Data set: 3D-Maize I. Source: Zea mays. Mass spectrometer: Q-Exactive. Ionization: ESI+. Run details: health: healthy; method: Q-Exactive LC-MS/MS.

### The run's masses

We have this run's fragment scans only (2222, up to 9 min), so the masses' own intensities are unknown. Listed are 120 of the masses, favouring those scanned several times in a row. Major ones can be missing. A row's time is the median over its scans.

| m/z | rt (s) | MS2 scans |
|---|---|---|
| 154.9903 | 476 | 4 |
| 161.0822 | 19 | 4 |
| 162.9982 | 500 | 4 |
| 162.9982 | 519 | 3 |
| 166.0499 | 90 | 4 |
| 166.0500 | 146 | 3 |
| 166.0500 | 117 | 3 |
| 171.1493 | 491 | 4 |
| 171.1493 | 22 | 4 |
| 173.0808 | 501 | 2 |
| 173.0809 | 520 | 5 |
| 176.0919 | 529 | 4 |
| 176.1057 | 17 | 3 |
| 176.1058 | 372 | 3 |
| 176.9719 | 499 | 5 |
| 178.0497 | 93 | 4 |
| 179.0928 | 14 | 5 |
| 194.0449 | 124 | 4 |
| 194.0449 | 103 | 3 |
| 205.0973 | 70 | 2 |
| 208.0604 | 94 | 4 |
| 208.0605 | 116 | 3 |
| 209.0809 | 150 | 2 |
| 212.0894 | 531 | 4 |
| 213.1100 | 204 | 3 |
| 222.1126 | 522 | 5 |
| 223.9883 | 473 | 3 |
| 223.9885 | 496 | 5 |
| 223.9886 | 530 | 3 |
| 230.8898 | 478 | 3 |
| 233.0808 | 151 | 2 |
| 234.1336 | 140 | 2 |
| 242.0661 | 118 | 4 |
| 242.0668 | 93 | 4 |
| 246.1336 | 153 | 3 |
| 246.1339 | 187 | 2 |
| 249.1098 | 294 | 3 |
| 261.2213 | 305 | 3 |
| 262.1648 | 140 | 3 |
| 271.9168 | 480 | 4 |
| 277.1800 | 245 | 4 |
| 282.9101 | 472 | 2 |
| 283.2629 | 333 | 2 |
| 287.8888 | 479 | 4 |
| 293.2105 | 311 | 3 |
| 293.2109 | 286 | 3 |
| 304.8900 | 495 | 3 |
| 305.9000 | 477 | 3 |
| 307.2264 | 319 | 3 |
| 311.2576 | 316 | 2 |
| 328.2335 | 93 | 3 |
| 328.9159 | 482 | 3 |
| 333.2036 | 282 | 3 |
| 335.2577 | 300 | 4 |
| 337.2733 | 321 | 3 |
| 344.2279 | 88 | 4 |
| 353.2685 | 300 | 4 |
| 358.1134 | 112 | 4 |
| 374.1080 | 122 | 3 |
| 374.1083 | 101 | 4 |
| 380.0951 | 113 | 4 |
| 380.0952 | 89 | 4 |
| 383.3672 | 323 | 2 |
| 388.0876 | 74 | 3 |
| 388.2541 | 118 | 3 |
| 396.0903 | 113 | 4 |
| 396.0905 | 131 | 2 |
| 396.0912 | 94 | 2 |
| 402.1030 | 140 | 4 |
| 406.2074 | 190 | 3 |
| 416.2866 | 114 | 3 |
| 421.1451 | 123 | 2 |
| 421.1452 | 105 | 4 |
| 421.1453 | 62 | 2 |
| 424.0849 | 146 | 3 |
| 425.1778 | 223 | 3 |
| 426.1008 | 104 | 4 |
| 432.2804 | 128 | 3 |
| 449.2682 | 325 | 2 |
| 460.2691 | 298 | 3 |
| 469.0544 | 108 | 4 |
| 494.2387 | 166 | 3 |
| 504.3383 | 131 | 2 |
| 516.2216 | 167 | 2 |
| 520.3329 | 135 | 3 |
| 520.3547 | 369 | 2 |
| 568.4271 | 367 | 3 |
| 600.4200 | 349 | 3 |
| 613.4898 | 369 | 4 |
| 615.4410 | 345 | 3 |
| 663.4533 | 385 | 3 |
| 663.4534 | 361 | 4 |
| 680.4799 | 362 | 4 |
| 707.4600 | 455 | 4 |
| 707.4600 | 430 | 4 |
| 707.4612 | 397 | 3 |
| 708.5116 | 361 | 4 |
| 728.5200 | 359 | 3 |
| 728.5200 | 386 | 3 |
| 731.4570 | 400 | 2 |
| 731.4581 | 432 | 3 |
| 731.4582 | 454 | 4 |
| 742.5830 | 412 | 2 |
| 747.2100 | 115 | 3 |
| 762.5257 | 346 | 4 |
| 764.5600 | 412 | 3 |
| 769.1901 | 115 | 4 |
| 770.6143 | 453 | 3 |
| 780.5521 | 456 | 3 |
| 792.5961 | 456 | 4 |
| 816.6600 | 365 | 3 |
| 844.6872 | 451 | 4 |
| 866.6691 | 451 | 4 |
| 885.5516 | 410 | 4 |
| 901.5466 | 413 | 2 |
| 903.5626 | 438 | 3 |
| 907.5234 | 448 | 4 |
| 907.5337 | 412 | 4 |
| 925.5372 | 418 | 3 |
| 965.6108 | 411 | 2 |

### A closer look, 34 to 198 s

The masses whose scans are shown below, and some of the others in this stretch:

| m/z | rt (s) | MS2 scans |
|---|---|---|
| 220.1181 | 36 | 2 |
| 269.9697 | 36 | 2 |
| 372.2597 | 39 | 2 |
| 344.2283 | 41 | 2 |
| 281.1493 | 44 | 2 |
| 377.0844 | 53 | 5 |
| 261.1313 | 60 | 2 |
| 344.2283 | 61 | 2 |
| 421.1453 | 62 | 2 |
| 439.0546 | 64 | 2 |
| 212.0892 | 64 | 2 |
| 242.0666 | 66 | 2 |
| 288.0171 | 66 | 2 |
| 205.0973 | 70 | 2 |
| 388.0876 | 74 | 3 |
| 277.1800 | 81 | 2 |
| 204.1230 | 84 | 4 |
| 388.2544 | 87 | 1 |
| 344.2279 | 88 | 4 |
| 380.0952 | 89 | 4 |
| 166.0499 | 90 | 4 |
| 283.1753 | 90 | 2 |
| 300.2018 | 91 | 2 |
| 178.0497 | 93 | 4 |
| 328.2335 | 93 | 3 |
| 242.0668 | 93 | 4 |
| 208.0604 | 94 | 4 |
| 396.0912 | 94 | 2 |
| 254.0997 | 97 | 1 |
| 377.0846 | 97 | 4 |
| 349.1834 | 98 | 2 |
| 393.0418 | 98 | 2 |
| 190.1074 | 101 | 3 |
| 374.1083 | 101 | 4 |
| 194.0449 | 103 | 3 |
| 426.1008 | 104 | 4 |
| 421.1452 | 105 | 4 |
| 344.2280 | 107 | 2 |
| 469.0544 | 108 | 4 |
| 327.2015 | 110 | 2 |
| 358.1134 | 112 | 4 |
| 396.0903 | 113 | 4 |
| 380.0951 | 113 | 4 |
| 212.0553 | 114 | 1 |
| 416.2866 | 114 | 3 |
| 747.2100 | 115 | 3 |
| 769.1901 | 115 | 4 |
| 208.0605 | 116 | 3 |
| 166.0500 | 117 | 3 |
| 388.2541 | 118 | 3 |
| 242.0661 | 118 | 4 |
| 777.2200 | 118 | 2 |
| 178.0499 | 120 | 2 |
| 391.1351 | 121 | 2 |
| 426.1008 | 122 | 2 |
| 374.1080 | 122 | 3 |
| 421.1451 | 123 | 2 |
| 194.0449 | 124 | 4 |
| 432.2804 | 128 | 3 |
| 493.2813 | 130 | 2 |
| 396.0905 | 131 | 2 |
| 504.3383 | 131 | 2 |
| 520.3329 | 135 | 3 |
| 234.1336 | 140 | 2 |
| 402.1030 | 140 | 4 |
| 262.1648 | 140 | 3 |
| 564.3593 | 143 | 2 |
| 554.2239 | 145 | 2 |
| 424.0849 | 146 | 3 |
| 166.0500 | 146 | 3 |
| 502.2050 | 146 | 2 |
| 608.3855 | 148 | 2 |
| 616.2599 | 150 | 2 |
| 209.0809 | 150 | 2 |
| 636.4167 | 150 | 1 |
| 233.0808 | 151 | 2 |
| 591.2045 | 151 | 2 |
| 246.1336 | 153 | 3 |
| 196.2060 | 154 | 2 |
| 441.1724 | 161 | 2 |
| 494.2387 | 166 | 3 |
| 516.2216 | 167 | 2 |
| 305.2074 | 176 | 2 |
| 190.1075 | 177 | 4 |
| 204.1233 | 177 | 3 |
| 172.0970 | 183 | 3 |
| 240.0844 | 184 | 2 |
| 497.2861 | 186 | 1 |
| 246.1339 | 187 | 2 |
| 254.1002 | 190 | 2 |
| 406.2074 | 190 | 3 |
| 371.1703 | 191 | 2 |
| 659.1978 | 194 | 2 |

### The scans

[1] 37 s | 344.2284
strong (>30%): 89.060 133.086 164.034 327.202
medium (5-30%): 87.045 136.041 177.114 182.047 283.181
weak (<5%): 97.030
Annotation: [M+NH4]+ of C14H30O8: heptaethylene glycol, OCCOCCOCCOCCOCCOCCOCCO. Likely class: Organooxygen compounds.
Peak formulas, by exact mass: 327.202 C14H31O8+ loss of NH3 | 133.086 C6H13O3+ | 89.060 C4H9O2+ | 87.045 C4H7O2+
Candidates for C14H30O8 [M+NH4]+, with the chance of each: heptaethylene glycol, OCCOCCOCCOCCOCCOCCOCCO 0.92 | none of these 0.08

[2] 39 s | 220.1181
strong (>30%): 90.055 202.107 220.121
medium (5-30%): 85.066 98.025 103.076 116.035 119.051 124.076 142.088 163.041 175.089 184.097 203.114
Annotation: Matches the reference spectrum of pantothenic acid. Formula C9H17NO5, ion [M+H]+, structure CC(C)(CO)C(O)C(=O)NCCC(=O)O. Belongs to Organic oxygen compounds / Organooxygen compounds.
Peak formulas, by exact mass: 202.107 C9H16NO4+ loss of H2O | 184.097 C9H14NO3+ loss of 2 H2O | 124.076 C7H10NO+ | 116.035 C4H6NO3+ | 103.076 C5H11O2+ | 90.055 C3H8NO2+ | 85.066 C5H9O+

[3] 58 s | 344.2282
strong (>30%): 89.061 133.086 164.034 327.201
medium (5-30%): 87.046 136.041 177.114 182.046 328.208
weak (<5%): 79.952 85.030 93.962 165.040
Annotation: Composition C14H34NO8+; not identified further.

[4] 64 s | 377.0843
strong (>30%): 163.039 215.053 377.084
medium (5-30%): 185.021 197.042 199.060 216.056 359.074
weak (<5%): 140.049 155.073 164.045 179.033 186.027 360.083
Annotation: Level 2: Chlorogenic Acid | C16H18O9 | [M+Na]+ | O=C(C=Cc1ccc(O)c(O)c1)OC1CC(O)(C(=O)O)CC(O)C1O The spectrum does not separate it from Cryptochlorogenic acid (O=C(C=Cc1ccc(O)c(O)c1)OC1C(O)CC(O)(C(=O)O)CC1O). (Organic oxygen compounds / Organooxygen compounds).
Peak formulas, by exact mass: 377.084 precursor | 359.074 C16H16NaO8+ loss of H2O | 215.053 C7H12NaO6+ | 197.042 C7H10NaO5+ | 185.021 C9H6NaO3+ | 179.033 C9H7O4+ | 163.039 C9H7O3+

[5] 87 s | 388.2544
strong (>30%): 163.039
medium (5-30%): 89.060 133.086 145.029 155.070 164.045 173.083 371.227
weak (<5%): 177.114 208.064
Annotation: Tentatively Octaethylene glycol, OCCOCCOCCOCCOCCOCCOCCOCCO (C16H34O9, [M+NH4]+).
Peak formulas, by exact mass: 371.227 C16H35O9+ loss of NH3 | 163.039 C9H7O3+ | 155.070 C8H11O3+ | 145.029 C9H5O2+ | 133.086 C6H13O3+ | 89.060 C4H9O2+
Candidates for C16H34O9 [M+NH4]+, with the chance of each: Octaethylene glycol, OCCOCCOCCOCCOCCOCCOCCOCCO 0.60 | none of these 0.40

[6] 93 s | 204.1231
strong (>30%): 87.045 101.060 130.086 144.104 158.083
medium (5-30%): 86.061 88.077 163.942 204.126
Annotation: Composition C9H18NO4+; not identified further. Likely class: Carboxylic acids and derivatives.
Peak formulas, by exact mass: 130.086 C6H12NO2+ loss of C3H6O2 | 101.060 C5H9O2+ | 88.077 C4H10NO+ | 87.045 C4H7O2+

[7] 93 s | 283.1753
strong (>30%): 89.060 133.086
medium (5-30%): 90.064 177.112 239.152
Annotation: C12H26O7, seen as [M+H]+. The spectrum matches Hexaethylene glycol, OCCOCCOCCOCCOCCOCCO (MSI level 2). A positional isomer or stereoisomer could give the same spectrum. Class: Organic oxygen compounds / Organooxygen compounds.
Peak formulas, by exact mass: 177.112 C8H17O4+ | 133.086 C6H13O3+ | 89.060 C4H9O2+

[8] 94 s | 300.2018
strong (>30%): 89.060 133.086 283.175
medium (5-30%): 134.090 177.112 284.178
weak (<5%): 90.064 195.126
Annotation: Appears at about the same time as scan 7, and the two masses fit one molecule, C12H26O7, as [M+H]+ there and [M+NH4]+ here. [M+NH4]+ of C12H26O7: Hexaethylene glycol, OCCOCCOCCOCCOCCOCCO. Likely class: Organooxygen compounds.
Peak formulas, by exact mass: 283.175 C12H27O7+ loss of NH3 | 133.086 C6H13O3+ | 89.060 C4H9O2+
Candidates for C12H26O7 [M+NH4]+, with the chance of each: Hexaethylene glycol, OCCOCCOCCOCCOCCOCCO 0.94 | none of these 0.06

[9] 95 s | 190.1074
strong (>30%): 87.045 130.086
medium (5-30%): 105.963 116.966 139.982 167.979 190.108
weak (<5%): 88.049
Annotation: Composition C8H16NO4+; not identified further. Likely class: Carboxylic acids and derivatives.
Peak formulas, by exact mass: 190.108 precursor | 130.086 C6H12NO2+ loss of C2H4O2 | 87.045 C4H7O2+

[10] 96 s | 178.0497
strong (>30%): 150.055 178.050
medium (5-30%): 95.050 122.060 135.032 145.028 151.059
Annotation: Composition C9H8NO3+; not identified further.
Peak formulas, by exact mass: 178.050 precursor | 150.055 C8H8NO2+ loss of CO | 122.060 C7H8NO+ loss of C2O2 | 95.050 C6H7O+ loss of C3HNO2

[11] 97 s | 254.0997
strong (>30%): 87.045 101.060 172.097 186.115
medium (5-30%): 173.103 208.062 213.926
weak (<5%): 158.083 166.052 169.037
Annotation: Ion C10H17NNaO5+, likely [M+Na]+ of C10H17NO5; structure open. Likely class: Carboxylic acids and derivatives. Another ion of the same compound would help confirm this.
Peak formulas, by exact mass: 172.097 C8H14NO3+ loss of C2H3NaO2 | 101.060 C5H9O2+ | 87.045 C4H7O2+

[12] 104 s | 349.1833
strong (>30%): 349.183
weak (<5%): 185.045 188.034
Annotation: Tentative composition C14H30NaO8+. Another ion of the same compound would help confirm this.

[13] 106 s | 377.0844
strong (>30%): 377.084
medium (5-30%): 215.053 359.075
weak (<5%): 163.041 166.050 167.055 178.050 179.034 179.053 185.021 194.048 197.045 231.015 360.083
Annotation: Tentative: Chlorogenic Acid (C16H18O9, [M+Na]+), O=C(C=Cc1ccc(O)c(O)c1)OC1CC(O)(C(=O)O)CC(O)C1O, or a close isomer. Compound class: Organic oxygen compounds > Organooxygen compounds.
Peak formulas, by exact mass: 377.084 precursor | 359.075 C16H16NaO8+ loss of H2O | 215.053 C7H12NaO6+ | 197.045 C9H9O5+ | 185.021 C9H6NaO3+ | 179.034 C9H7O4+

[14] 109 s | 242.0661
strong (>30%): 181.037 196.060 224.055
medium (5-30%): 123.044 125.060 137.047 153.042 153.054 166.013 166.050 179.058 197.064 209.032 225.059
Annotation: Composition C10H12NO6+; not identified further.
Peak formulas, by exact mass: 224.055 C10H10NO5+ loss of H2O | 209.032 C9H7NO5+• | 196.060 C9H10NO4+ loss of CH2O2 | 181.037 C8H7NO4+• | 179.058 C9H9NO3+• | 166.050 C8H8NO3+ loss of C2H4O3 | 166.013 C7H4NO4+ loss of C3H8O2 | 153.054 C8H9O3+ loss of C2H3NO3 | 137.047 C7H7NO2+• | 125.060 C7H9O2+ | 123.044 C7H7O2+

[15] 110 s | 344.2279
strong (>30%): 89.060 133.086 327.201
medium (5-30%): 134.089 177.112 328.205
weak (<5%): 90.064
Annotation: [M+NH4]+ of C14H30O8: heptaethylene glycol, OCCOCCOCCOCCOCCOCCOCCO. Likely class: Organooxygen compounds.
Peak formulas, by exact mass: 327.201 C14H31O8+ loss of NH3 | 177.112 C8H17O4+ | 133.086 C6H13O3+ | 89.060 C4H9O2+
Candidates for C14H30O8 [M+NH4]+, with the chance of each: heptaethylene glycol, OCCOCCOCCOCCOCCOCCOCCO 0.96 | none of these 0.04

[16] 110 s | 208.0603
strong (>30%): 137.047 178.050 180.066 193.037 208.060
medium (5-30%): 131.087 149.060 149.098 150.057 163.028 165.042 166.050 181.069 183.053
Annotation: Composition C10H10NO4+; not identified further. May be an in-source fragment.
Peak formulas, by exact mass: 208.060 precursor | 193.037 C9H7NO4+• | 183.053 C8H9NO4+• | 180.066 C9H10NO3+ loss of CO | 178.050 C9H8NO3+ loss of CH2O | 166.050 C8H8NO3+ loss of C2H2O | 165.042 C8H7NO3+• | 149.060 C9H9O2+ loss of CHNO2 | 137.047 C7H7NO2+•

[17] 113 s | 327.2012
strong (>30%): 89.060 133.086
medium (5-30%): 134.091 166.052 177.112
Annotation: Appears at about the same time as scan 15, and together they fit one molecule, C14H30O8, as [M+NH4]+ there and [M+H]+ here. [M+H]+ of C14H30O8: heptaethylene glycol, OCCOCCOCCOCCOCCOCCOCCO. Likely class: Organooxygen compounds.
Peak formulas, by exact mass: 177.112 C8H17O4+ | 133.086 C6H13O3+ | 89.060 C4H9O2+
Candidates for C14H30O8 [M+H]+, with the chance of each: heptaethylene glycol, OCCOCCOCCOCCOCCOCCOCCO 0.97 | none of these 0.03

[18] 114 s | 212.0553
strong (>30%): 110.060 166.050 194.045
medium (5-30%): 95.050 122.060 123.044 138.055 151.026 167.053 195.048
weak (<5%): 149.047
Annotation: Composition C9H10NO5+; not identified further. Likely class: Benzoxazines.
Peak formulas, by exact mass: 194.045 C9H8NO4+ loss of H2O | 166.050 C8H8NO3+ loss of CH2O2 | 138.055 C7H8NO2+ loss of C2H2O3 | 123.044 C7H7O2+ loss of C2H3NO3 | 122.060 C7H8NO+ loss of C2H2O4 | 110.060 C6H8NO+ | 95.050 C6H7O+

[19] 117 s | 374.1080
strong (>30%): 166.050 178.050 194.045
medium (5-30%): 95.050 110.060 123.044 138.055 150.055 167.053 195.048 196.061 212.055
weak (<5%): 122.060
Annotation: Level 3: C15H19NO10 | [M+H]+ | DIMBOA + O-Hex or isomer | COc1ccc2c(c1)OC(OC1OC(CO)C(O)C(O)C1O)C(=O)N2O. Belongs to Organic oxygen compounds / Organooxygen compounds.
Peak formulas, by exact mass: 212.055 C9H10NO5+ | 196.061 C9H10NO4+ | 194.045 C9H8NO4+ | 178.050 C9H8NO3+ | 166.050 C8H8NO3+ | 138.055 C7H8NO2+ | 122.060 C7H8NO+ | 110.060 C6H8NO+ | 95.050 C6H7O+

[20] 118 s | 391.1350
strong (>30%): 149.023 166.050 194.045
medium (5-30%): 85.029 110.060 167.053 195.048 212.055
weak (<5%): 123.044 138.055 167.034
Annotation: Appears at about the same time as scan 19, and together they fit one molecule, C15H19NO10, as [M+H]+ there and [M+NH4]+ here. [M+NH4]+ of C15H19NO10: DIMBOA + O-Hex, COc1ccc2c(c1)OC(OC1OC(CO)C(O)C(O)C1O)C(=O)N2O, or an isomer much like it. Likely class: Organooxygen compounds.
Peak formulas, by exact mass: 212.055 C9H10NO5+ | 194.045 C9H8NO4+ | 167.034 C8H7O4+ | 166.050 C8H8NO3+ | 149.023 C8H5O3+ | 138.055 C7H8NO2+ | 123.044 C7H7O2+ | 110.060 C6H8NO+ | 85.029 C4H5O2+

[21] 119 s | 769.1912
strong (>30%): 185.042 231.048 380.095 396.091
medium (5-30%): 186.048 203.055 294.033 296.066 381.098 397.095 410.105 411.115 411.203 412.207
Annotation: Composition C30H38N2NaO20+; not identified further.
Peak formulas, by exact mass: 411.203 C21H31O8+ | 410.105 C25H16NO5+ | 396.091 C15H19NNaO10+ | 380.095 C15H19NNaO9+ | 203.055 C8H11O6+ | 185.042 C6H10NaO5+

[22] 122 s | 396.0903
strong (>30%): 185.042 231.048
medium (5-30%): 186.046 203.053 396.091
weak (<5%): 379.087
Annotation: Likely DIMBOA + O-Hex, COc1ccc2c(c1)OC(OC1OC(CO)C(O)C(O)C1O)C(=O)N2O or a close isomer (C15H19NO10, [M+Na]+).
Peak formulas, by exact mass: 396.091 precursor | 231.048 C7H12NaO7+ | 203.053 C6H12NaO6+ | 185.042 C6H10NaO5+

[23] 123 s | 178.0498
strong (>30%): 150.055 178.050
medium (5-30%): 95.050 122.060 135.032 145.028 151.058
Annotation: Composition C9H8NO3+; not identified further.
Peak formulas, by exact mass: 178.050 precursor | 150.055 C8H8NO2+ loss of CO | 122.060 C7H8NO+ loss of C2O2 | 95.050 C6H7O+ loss of C3HNO2

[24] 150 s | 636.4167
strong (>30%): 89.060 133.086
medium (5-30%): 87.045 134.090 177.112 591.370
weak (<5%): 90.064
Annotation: Tentative composition C28H62NO14+. This spectrum alone may not be enough to confirm it.
Peak formulas, by exact mass: 177.112 C8H17O4+ | 133.086 C6H13O3+ | 89.060 C4H9O2+
Candidates for C28H58O14 [M+NH4]+, with the chance of each: COCCOCCOCCOCCOCCOCCOCCOCCOCCOCCOCCOCCOCCOC 0.22 | none of these 0.78

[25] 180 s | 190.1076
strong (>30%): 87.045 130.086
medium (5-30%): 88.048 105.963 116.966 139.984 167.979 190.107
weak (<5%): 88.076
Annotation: Composition C8H16NO4+; not identified further. Likely class: Carboxylic acids and derivatives.
Peak formulas, by exact mass: 190.107 precursor | 130.086 C6H12NO2+ loss of C2H4O2 | 88.076 C4H10NO+ | 87.045 C4H7O2+

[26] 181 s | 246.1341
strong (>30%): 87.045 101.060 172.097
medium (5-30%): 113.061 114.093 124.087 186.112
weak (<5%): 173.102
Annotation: Ion C11H20NO5+, likely [M+H]+ of C11H19NO5; structure open. Likely class: Carboxylic acids and derivatives.
Peak formulas, by exact mass: 186.112 C9H16NO3+ loss of C2H4O2 | 172.097 C8H14NO3+ loss of C3H6O2 | 101.060 C5H9O2+ | 87.045 C4H7O2+
Candidates for C11H19NO5 [M+H]+, with the chance of each: CCC(=O)OCCN(CCOC(C)=O)C(C)=O (in silico) 0.14 | CCC(=O)N(CCOC(C)=O)CCOC(C)=O (in silico) 0.05 | none of these 0.81

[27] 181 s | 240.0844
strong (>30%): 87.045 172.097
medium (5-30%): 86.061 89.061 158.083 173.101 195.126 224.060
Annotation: Ion C9H15NNaO5+, likely [M+Na]+ of C9H15NO5; structure open. Likely class: Carboxylic acids and derivatives. Another ion of the same compound would help confirm this.
Peak formulas, by exact mass: 172.097 C8H14NO3+ loss of CHNaO2 | 89.061 C4H9O2+ | 87.045 C4H7O2+

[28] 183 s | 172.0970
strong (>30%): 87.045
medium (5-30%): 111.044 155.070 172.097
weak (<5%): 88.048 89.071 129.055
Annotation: Composition C8H14NO3+; not identified further.
Peak formulas, by exact mass: 172.097 precursor | 155.070 C8H11O3+ loss of NH3 | 129.055 C6H9O3+ loss of C2H5N | 111.044 C6H7O2+ loss of C2H7NO | 87.045 C4H7O2+ loss of C4H7NO

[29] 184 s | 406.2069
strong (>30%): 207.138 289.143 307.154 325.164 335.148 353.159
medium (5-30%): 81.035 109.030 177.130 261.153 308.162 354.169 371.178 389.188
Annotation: Ion C18H32NO9+, likely [M+NH4]+ of C18H28O9; structure open.
Peak formulas, by exact mass: 354.169 C18H26O7+• | 353.159 C18H25O7+ loss of 2 H2O + NH3 | 325.164 C17H25O6+ | 308.162 C17H24O5+• | 307.154 C17H23O5+ | 207.138 C13H19O2+ | 81.035 C5H5O+

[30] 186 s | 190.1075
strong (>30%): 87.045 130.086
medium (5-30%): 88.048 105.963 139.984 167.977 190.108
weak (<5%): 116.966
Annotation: Composition C8H16NO4+; not identified further. Likely class: Carboxylic acids and derivatives.
Peak formulas, by exact mass: 190.108 precursor | 130.086 C6H12NO2+ loss of C2H4O2 | 87.045 C4H7O2+

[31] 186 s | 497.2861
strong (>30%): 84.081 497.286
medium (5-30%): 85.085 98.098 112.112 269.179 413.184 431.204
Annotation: Fragments with one fitting formula: 112.112 C7H14N+, 84.081 C5H10N+. Ranked ion formulas (unconfirmed): C25H41N2O8+, score 0.14.

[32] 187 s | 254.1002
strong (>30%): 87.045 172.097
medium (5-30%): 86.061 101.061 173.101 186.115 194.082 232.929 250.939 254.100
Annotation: Ion C10H17NNaO5+, likely [M+Na]+ of C10H17NO5; structure open. Likely class: Carboxylic acids and derivatives. Another ion of the same compound would help confirm this.
Peak formulas, by exact mass: 254.100 precursor | 194.082 C10H12NO3+ | 172.097 C8H14NO3+ loss of C2H3NaO2 | 87.045 C4H7O2+

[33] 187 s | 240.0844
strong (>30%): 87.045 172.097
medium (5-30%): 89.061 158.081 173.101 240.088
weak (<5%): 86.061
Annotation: Ion C9H15NNaO5+, likely [M+Na]+ of C9H15NO5; structure open. Likely class: Carboxylic acids and derivatives. Another ion of the same compound would help confirm this.
Peak formulas, by exact mass: 172.097 C8H14NO3+ loss of CHNaO2 | 158.081 C7H12NO3+ loss of C2H3NaO2 | 87.045 C4H7O2+ | 86.061 C4H8NO+

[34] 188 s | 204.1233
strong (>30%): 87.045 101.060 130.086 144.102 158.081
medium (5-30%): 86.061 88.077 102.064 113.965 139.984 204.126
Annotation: Composition C9H18NO4+; not identified further. Likely class: Carboxylic acids and derivatives.
Peak formulas, by exact mass: 204.126 precursor | 158.081 C7H12NO3+ loss of C2H6O | 144.102 C7H14NO2+ loss of C2H4O2 | 130.086 C6H12NO2+ loss of C3H6O2 | 101.060 C5H9O2+ | 87.045 C4H7O2+

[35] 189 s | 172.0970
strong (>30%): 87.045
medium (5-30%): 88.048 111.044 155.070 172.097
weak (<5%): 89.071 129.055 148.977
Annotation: Composition C8H14NO3+; not identified further.
Peak formulas, by exact mass: 172.097 precursor | 155.070 C8H11O3+ loss of NH3 | 129.055 C6H9O3+ loss of C2H5N | 111.044 C6H7O2+ loss of C2H7NO | 87.045 C4H7O2+ loss of C4H7NO

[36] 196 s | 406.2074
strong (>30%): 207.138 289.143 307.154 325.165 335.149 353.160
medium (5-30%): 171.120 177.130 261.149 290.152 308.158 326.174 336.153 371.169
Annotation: Ion C18H32NO9+, likely [M+NH4]+ of C18H28O9; structure open.
Peak formulas, by exact mass: 353.160 C18H25O7+ loss of 2 H2O + NH3 | 335.149 C18H23O6+ | 326.174 C17H26O6+• | 325.165 C17H25O6+ | 307.154 C17H23O5+ | 290.152 C17H22O4+• | 289.143 C17H21O4+ | 261.149 C16H21O3+ | 207.138 C13H19O2+

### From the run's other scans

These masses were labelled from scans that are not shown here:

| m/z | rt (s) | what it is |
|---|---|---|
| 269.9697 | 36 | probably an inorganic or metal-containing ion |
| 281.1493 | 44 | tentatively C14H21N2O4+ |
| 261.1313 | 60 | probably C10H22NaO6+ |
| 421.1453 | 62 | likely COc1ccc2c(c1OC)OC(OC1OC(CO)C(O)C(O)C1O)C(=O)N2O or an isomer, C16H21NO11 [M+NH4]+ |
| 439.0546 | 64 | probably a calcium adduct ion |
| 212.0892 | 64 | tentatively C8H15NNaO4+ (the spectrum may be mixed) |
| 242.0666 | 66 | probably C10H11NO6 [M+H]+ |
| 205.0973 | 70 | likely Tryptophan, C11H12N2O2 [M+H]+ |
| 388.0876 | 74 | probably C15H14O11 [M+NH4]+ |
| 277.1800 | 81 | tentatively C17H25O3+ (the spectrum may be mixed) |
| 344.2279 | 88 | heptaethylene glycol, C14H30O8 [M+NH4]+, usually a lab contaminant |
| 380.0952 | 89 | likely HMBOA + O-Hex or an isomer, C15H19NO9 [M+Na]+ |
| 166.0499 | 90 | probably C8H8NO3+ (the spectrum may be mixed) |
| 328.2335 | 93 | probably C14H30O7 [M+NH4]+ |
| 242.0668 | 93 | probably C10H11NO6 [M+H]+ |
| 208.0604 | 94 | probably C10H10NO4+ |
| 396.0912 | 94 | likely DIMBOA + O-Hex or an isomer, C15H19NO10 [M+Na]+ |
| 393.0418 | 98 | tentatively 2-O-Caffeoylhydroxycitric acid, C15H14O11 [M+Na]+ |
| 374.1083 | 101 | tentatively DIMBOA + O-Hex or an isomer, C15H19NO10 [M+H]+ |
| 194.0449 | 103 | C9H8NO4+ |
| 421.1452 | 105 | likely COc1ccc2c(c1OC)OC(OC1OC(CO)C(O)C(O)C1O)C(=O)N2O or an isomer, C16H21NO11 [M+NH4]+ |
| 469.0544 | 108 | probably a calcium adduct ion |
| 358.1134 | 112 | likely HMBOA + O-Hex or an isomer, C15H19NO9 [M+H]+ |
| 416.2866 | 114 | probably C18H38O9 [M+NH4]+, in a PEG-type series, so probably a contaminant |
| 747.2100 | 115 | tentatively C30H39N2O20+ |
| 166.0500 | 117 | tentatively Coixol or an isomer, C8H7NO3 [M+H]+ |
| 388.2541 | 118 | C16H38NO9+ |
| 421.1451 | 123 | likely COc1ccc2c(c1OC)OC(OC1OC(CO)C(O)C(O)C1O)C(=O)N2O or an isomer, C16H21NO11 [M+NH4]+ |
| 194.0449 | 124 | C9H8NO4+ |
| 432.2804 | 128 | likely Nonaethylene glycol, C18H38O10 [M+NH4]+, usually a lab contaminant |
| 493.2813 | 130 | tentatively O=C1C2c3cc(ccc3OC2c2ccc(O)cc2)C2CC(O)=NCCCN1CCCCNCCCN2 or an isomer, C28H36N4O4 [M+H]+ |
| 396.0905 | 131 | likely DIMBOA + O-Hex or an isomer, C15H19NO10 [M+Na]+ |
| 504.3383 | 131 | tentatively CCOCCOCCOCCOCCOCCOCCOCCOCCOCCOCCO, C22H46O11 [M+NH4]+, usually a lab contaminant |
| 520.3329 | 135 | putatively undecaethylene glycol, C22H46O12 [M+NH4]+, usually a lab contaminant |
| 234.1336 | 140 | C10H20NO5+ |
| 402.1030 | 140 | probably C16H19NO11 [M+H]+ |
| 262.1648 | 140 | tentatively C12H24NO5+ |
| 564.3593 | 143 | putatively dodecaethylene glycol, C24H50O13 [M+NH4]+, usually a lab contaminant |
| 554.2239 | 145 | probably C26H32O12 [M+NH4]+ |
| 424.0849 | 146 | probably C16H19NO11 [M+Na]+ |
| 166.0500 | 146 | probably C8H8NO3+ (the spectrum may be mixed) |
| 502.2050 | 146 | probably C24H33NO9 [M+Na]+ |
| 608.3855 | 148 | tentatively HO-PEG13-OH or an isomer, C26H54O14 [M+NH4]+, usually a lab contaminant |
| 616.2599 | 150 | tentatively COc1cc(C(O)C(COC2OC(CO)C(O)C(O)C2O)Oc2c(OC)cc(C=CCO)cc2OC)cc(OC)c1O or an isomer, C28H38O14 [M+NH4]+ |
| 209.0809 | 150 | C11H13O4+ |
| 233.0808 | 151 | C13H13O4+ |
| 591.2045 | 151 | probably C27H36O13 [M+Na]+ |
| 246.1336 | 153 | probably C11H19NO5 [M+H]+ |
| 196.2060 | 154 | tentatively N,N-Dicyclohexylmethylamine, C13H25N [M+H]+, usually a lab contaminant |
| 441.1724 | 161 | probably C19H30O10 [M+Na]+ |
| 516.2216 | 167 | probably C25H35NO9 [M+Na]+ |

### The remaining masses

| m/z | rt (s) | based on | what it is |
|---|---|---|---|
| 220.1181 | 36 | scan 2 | putatively pantothenic acid, C9H17NO5 [M+H]+ |
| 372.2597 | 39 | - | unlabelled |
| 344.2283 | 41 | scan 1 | heptaethylene glycol, C14H30O8 [M+NH4]+, usually a lab contaminant |
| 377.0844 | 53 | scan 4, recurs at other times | putatively Chlorogenic Acid or an isomer, C16H18O9 [M+Na]+ (perhaps background, or a peak's tail) |
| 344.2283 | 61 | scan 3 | probably C14H34NO8+ |
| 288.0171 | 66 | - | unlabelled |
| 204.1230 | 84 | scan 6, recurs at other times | C9H18NO4+ (perhaps background, or a peak's tail) |
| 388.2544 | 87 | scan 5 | tentatively Octaethylene glycol, C16H34O9 [M+NH4]+, usually a lab contaminant |
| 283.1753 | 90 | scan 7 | putatively Hexaethylene glycol, C12H26O7 [M+H]+, usually a lab contaminant |
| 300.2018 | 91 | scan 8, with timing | probably [M+NH4]+ of the molecule that gives 283.1753 (putatively Hexaethylene glycol), usually a lab contaminant |
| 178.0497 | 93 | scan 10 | C9H8NO3+ |
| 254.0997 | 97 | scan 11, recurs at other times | probably C10H17NO5 [M+Na]+ (perhaps background, or a peak's tail) |
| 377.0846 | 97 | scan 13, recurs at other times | tentatively Chlorogenic Acid or an isomer, C16H18O9 [M+Na]+ (perhaps background, or a peak's tail) |
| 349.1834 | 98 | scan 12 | tentatively C14H30NaO8+ |
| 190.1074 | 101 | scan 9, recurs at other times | C8H16NO4+ (perhaps background, or a peak's tail) |
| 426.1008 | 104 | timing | probably [M+Na]+ of the molecule that gives 421.1452 (C16H21NO11) |
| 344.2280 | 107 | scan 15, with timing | probably [M+NH4]+ of the molecule that gives 327.2015 (heptaethylene glycol), usually a lab contaminant |
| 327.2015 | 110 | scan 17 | heptaethylene glycol, C14H30O8 [M+H]+, usually a lab contaminant |
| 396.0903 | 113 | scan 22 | likely DIMBOA + O-Hex or an isomer, C15H19NO10 [M+Na]+ |
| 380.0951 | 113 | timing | probably [M+Na]+ of the molecule that gives 358.1134 (likely HMBOA + O-Hex or an isomer) |
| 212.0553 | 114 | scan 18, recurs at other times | C9H10NO5+ (perhaps background, or a peak's tail) |
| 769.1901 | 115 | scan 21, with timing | probably [2M+Na]+ of the molecule that gives 396.0903 (likely DIMBOA + O-Hex or an isomer) |
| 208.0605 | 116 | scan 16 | C10H10NO4+ |
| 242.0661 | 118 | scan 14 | C10H12NO6+ |
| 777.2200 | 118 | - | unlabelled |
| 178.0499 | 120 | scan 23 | C9H8NO3+ |
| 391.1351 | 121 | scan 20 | DIMBOA + O-Hex or an isomer, C15H19NO10 [M+NH4]+ |
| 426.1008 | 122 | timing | probably [M+Na]+ of the molecule that gives 421.1451 (C16H21NO11) |
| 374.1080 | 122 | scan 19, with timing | probably [M+H]+ of the molecule that gives 391.1351 (DIMBOA + O-Hex or an isomer) |
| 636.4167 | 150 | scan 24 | tentatively C28H62NO14+, in a PEG-type series, so probably a contaminant |
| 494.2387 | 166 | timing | probably [M+H]+ of the molecule that gives 516.2216 (C25H35NO9) |
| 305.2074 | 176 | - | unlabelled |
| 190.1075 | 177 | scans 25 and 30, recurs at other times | C8H16NO4+ (perhaps background, or a peak's tail) |
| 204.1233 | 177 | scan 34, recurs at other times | C9H18NO4+ (perhaps background, or a peak's tail) |
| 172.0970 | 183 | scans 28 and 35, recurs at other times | C8H14NO3+ (perhaps background, or a peak's tail) |
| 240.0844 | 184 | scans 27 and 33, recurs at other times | probably C9H15NO5 [M+Na]+ (perhaps background, or a peak's tail) |
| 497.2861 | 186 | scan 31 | unlabelled |
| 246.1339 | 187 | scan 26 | probably C11H19NO5 [M+H]+ |
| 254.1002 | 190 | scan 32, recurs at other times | probably C10H17NO5 [M+Na]+ (perhaps background, or a peak's tail) |
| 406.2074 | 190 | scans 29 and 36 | probably C18H28O9 [M+NH4]+ |
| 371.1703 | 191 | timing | probably [M+H-H2O]+ of the molecule that gives 406.2074 (C18H28O9) |
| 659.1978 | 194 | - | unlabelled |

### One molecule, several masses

- At 90 s, 2 masses probably come from one molecule, putatively Hexaethylene glycol (C12H26O7), usually a lab contaminant: 283.1753 [M+H]+ and 300.2018 [M+NH4]+.
- At 105 s, 2 masses probably come from one molecule, likely COc1ccc2c(c1OC)OC(OC1OC(CO)C(O)C(O)C1O)C(=O)N2O or an isomer (C16H21NO11): 421.1452 [M+NH4]+ and 426.1008 [M+Na]+.
- At 110 s, 2 masses probably come from one molecule, heptaethylene glycol (C14H30O8), usually a lab contaminant: 327.2015 [M+H]+ and 344.2280 [M+NH4]+.
- At 112 s, 2 masses probably come from one molecule, likely HMBOA + O-Hex or an isomer (C15H19NO9): 358.1134 [M+H]+ and 380.0951 [M+Na]+.
- At 113 s, 2 masses probably come from one molecule, likely DIMBOA + O-Hex or an isomer (C15H19NO10): 396.0903 [M+Na]+ and 769.1901 [2M+Na]+.
- At 121 s, 2 masses probably come from one molecule, DIMBOA + O-Hex or an isomer (C15H19NO10): 391.1351 [M+NH4]+ and 374.1080 [M+H]+.
- At 123 s, 2 masses probably come from one molecule, likely COc1ccc2c(c1OC)OC(OC1OC(CO)C(O)C(O)C1O)C(=O)N2O or an isomer (C16H21NO11): 421.1451 [M+NH4]+ and 426.1008 [M+Na]+.
- At 167 s, 2 masses probably come from one molecule, C25H35NO9: 516.2216 [M+Na]+ and 494.2387 [M+H]+.
- At 190 s, 2 masses probably come from one molecule, C18H28O9: 406.2074 [M+NH4]+ and 371.1703 [M+H-H2O]+.